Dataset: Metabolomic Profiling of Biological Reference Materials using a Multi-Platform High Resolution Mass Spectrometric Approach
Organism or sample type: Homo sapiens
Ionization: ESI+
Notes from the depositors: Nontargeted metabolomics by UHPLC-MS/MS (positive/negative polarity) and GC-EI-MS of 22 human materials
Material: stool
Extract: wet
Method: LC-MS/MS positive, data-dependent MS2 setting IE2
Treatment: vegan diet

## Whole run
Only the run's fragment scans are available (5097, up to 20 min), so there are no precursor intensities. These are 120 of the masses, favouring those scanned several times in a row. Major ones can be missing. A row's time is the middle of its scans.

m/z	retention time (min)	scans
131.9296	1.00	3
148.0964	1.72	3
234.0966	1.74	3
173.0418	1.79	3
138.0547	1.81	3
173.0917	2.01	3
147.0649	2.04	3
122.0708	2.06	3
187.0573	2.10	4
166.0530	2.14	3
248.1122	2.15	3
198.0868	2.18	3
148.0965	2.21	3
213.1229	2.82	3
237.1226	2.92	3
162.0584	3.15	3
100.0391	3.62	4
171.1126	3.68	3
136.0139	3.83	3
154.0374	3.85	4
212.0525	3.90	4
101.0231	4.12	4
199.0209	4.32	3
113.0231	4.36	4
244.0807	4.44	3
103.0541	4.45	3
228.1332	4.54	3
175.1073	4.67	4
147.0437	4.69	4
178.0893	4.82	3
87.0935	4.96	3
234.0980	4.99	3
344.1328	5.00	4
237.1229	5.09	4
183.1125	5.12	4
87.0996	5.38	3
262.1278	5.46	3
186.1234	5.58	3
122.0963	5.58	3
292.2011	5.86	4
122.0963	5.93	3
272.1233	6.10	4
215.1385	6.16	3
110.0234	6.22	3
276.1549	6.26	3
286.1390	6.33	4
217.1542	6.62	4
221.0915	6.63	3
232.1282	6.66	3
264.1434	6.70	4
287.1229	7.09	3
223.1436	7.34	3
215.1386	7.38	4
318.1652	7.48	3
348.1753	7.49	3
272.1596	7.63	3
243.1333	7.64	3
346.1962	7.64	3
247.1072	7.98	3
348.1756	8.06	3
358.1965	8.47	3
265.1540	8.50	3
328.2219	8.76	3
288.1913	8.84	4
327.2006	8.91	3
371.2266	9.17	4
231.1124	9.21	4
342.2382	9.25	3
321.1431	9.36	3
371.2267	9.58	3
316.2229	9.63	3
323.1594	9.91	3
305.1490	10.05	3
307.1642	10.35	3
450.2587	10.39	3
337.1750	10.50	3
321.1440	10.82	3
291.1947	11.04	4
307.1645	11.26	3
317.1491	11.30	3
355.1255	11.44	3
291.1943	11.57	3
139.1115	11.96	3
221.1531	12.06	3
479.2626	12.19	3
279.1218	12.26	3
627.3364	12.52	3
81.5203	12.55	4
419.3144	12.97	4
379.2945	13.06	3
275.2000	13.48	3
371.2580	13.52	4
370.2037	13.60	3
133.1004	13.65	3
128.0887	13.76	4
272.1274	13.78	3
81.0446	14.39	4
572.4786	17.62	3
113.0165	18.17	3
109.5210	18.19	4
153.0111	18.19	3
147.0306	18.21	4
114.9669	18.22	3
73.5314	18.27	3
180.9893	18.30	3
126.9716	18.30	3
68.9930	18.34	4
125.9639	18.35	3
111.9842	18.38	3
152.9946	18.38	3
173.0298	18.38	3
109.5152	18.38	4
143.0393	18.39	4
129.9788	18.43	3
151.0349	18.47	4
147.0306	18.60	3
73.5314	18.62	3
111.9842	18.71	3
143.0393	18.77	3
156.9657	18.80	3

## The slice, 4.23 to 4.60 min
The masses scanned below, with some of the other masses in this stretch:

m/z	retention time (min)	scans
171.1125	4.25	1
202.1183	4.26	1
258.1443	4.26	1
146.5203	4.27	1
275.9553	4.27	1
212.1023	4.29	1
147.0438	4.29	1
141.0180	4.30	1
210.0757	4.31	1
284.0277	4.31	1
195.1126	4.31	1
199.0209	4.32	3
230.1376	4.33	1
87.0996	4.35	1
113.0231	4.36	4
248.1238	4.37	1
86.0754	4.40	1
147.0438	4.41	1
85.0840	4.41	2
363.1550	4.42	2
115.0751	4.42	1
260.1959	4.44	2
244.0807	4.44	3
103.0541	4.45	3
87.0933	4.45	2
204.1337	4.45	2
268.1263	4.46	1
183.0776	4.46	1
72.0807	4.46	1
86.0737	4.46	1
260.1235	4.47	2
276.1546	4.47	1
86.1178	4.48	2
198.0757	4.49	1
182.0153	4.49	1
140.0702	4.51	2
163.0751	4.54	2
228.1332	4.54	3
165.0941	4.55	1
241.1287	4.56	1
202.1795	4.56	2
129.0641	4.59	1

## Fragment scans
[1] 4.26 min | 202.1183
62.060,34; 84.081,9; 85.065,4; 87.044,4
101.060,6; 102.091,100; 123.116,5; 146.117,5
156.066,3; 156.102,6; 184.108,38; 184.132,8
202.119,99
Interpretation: Ion formula C8H16N3O3+; adduct and structure open.
Peaks:
- 202.119 C8H16N3O3+ precursor
- 184.108 C8H14N3O2+ (H2O lost)
- 146.117 C7H16NO2+ (CN2O lost)
- 102.091 C5H12NO+ (C3H4N2O2 lost)
- 101.060 C5H9O2+ (C3H7N3O lost)
- 85.065 C5H9O+ (C3H7N3O2 lost)
- 84.081 C5H10N+ (C3H6N2O3 lost)
- 62.060 C2H8NO+ (C6H8N2O2 lost)

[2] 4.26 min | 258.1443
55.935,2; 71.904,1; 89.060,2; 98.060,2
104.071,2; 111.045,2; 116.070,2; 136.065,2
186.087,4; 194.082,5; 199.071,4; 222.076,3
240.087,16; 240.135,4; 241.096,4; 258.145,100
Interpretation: Best ion formula, uncertain: C11H20N3O4+. This ion alone may not settle the call.

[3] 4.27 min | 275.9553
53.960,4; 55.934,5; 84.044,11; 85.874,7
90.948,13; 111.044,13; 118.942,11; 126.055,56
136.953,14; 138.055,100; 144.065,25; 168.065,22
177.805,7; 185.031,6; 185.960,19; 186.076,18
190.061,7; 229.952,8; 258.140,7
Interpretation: No confident match or formula.

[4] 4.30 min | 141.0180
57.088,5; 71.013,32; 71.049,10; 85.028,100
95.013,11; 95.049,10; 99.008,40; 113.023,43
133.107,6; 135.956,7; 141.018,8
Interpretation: Ion formula C6H5O4+; adduct and structure open.
Peaks:
- 141.018 C6H5O4+ precursor
- 113.023 C5H5O3+ (CO lost)
- 99.008 C4H3O3+ (C2H2O lost)
- 95.013 C5H3O2+ (CH2O2 lost)
- 85.028 C4H5O2+ (C2O2 lost)
- 71.013 C3H3O2+ (C3H2O2 lost)

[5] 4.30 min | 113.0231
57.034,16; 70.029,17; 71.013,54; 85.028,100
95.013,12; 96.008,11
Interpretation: Ion formula C5H5O3+; adduct and structure open.
Peaks:
- 95.013 C5H3O2+ (H2O lost)
- 85.028 C4H5O2+ (CO lost)
- 71.013 C3H3O2+ (C2H2O lost)
- 57.034 C3H5O+ (C2O2 lost)

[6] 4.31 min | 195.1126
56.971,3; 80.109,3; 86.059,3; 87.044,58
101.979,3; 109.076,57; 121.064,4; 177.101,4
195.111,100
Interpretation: Ion formula C10H15N2O2+; adduct and structure open.
Peaks:
- 195.111 C10H15N2O2+ precursor
- 177.101 C10H13N2O+ (H2O lost)
- 121.064 C8H9O+ (C2H6N2O lost)
- 109.076 C6H9N2+ (C4H6O2 lost)
- 87.044 C4H7O2+ (C6H8N2 lost)
- 86.059 C4H8NO+ (C6H7NO lost)

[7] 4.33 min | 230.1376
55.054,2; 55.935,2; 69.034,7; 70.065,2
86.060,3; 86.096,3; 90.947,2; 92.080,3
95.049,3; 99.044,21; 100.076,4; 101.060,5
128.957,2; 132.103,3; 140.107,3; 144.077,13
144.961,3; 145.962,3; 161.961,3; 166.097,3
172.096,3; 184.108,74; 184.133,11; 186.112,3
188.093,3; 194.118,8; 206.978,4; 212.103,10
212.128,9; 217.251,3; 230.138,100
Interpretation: Neutral losses: H2O to 212.128, 2 H2O to 194.118, CH2O2 to 184.133. Fragments with one fitting formula: 101.060 C5H9O2+, 100.076 C5H10NO+, 99.044 C5H7O2+, 69.034 C4H5O+.

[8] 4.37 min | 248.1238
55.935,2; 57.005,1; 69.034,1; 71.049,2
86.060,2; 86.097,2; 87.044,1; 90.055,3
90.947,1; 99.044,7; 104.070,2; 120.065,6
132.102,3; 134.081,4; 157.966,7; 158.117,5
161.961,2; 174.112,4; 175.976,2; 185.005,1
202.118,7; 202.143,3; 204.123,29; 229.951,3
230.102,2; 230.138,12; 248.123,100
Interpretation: Best ion formula, uncertain: C9H18N3O5+. This ion alone may not settle the call.

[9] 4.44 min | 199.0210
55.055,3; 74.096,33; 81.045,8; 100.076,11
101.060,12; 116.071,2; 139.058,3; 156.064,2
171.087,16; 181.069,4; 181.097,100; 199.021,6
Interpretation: Best ion formula, uncertain: C6H8NaO6+. This ion alone may not settle the call. Some main peaks are unassigned, so the spectrum may be mixed.

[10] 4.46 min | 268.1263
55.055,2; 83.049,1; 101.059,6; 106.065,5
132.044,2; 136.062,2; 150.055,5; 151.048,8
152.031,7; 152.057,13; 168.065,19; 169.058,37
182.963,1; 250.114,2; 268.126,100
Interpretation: C10H19N3NaO4+; most likely C10H19N3O4 as [M+Na]+. No structure assigned. A better scan would help confirm this.
Peaks:
- 268.126 C10H19N3NaO4+ precursor
- 169.058 C5H10N2NaO3+ (C5H9NO lost)
- 168.065 C8H10NO3+
- 152.031 C5H7NNaO3+ (C5H12N2O lost)
- 151.048 C5H8N2NaO2+ (C5H11NO2 lost)
- 150.055 C8H8NO2+
- 132.044 C8H6NO+
- 106.065 C7H8N+
- 101.059 C5H9O2+ (C5H10N3NaO2 lost)
- 55.055 C4H7+
Candidates for C10H19N3O4 [M+Na]+, with the chance of each:
- H-Val-Gln-OH, CC(C)C(N)C(=O)NC(CCC(N)=O)C(=O)O: 0.21
- Glutaminyl-Valine, CC(C)C(NC(=O)C(N)CCC(N)=O)C(=O)O: 0.04
- something else: 0.75

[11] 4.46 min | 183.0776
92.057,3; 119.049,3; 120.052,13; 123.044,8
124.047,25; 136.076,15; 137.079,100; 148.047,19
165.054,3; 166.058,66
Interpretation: Fragments with one fitting formula: 136.076 C8H10NO+, 123.044 C7H7O2+. Possible markers: 136.076 (tyrosine immonium).

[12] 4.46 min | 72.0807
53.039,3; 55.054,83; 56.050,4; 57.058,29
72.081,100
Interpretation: Ion formula C4H10N+; adduct and structure open. Possibly formed in the source.
Peaks:
- 72.081 C4H10N+ precursor
- 56.050 C3H6N+ (CH4 lost)
- 55.054 C4H7+ (NH3 lost)

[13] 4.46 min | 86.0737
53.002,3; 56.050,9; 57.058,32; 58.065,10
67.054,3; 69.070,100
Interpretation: Fragments with one fitting formula: 69.070 C5H9+.

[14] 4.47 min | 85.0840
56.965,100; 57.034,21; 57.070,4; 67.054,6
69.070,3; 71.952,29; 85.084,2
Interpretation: Ion formula C5H10N+; adduct and structure open. What was isolated is the M+1 isotope of that ion.

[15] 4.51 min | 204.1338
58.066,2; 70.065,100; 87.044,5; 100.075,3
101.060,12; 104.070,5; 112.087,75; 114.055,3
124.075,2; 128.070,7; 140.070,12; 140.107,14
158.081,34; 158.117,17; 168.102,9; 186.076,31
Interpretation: Ion formula C8H18N3O3+; adduct and structure open.
Peaks:
- 158.081 C7H12NO3+ (CH6N2 lost)
- 140.070 C7H10NO2+
- 128.070 C6H10NO2+ (C2H8N2O lost)
- 112.087 C5H10N3+ (C3H8O3 lost)
- 104.070 C4H10NO2+ (C4H8N2O lost)
- 101.060 C5H9O2+ (C3H9N3O lost)
- 87.044 C4H7O2+ (C4H11N3O lost)
- 70.065 C4H8N+ (C4H10N2O3 lost)

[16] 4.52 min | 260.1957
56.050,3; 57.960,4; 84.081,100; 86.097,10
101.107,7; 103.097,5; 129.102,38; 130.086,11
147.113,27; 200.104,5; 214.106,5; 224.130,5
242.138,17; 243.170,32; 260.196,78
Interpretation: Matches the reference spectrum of H-Lys-Leu-OH. Formula C12H25N3O3, ion [M+H]+, structure C(CC(C)C)(NC(=O)C(N)CCCCN)C(=O)O. Ambiguous: Lysyl-Isoleucine (CCC(C)C(NC(=O)C(N)CCCCN)C(=O)O) fits too.
Peaks:
- 260.196 C12H26N3O3+ precursor
- 243.170 C12H23N2O3+ (NH3 lost)
- 147.113 C6H15N2O2+ (C6H11NO lost)
- 130.086 C6H12NO2+ (C6H14N2O lost)
- 129.102 C6H13N2O+ (C6H13NO2 lost)
- 101.107 C5H13N2+ (C7H13NO3 lost)
- 86.097 C5H12N+ (C7H14N2O3 lost)
- 84.081 C5H10N+ (C7H16N2O3 lost)
- 56.050 C3H6N+

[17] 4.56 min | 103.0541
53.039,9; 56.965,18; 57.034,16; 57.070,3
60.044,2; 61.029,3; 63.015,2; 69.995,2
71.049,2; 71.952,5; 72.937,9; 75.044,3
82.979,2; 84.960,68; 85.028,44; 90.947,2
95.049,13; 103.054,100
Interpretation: Ion formula C8H7+; adduct and structure open. A better scan would help confirm this.

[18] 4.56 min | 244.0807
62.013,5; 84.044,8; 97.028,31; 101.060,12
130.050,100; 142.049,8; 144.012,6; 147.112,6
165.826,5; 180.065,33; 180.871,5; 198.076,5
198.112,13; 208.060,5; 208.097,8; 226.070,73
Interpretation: C10H14NO6+; most likely C10H13NO6 as [M+H]+. No structure assigned. Likely class: Carboxylic acids and derivatives.
Peaks:
- 226.070 C10H12NO5+ (H2O lost)
- 208.060 C10H10NO4+ (2 H2O lost)
- 198.076 C9H12NO4+ (CH2O2 lost)
- 180.065 C9H10NO3+ (CH2O2 + H2O lost)
- 142.049 C6H8NO3+ (C4H6O3 lost)
- 130.050 C5H8NO3+ (C5H6O3 lost)
- 101.060 C5H9O2+ (C5H5NO4 lost)
- 97.028 C5H5O2+ (C5H9NO4 lost)
- 84.044 C4H6NO+ (C6H8O5 lost)

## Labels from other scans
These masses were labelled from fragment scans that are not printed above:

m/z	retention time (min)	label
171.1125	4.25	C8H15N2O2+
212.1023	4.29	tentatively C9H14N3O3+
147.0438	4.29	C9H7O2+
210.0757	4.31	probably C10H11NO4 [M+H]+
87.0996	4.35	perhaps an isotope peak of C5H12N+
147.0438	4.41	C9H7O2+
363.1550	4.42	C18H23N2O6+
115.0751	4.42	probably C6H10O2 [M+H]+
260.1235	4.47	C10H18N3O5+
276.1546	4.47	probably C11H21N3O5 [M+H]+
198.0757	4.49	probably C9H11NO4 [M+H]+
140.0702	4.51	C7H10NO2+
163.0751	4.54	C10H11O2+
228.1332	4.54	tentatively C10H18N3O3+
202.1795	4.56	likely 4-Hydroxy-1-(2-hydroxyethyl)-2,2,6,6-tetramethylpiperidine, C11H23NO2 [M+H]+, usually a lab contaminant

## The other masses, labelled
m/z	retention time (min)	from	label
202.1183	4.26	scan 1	C8H16N3O3+
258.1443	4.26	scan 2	tentatively C11H20N3O4+
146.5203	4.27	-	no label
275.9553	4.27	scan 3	no label
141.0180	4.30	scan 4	C6H5O4+
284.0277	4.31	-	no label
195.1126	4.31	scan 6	C10H15N2O2+
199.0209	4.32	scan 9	tentatively C6H8NaO6+ (the spectrum may be mixed)
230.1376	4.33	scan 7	no label
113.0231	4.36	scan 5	C5H5O3+
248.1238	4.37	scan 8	tentatively C9H18N3O5+
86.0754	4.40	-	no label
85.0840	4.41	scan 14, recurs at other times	perhaps an isotope peak of C5H10N+ (perhaps background, or a peak's tail)
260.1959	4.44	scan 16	putatively H-Lys-Leu-OH or an isomer, C12H25N3O3 [M+H]+
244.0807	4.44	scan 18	probably C10H13NO6 [M+H]+
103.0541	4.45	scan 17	probably C8H7+
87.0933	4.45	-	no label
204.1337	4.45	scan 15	C8H18N3O3+
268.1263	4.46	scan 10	probably C10H19N3O4 [M+Na]+
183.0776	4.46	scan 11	no label
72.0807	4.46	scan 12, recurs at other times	C4H10N+ (perhaps background, or a peak's tail)
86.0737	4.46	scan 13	no label
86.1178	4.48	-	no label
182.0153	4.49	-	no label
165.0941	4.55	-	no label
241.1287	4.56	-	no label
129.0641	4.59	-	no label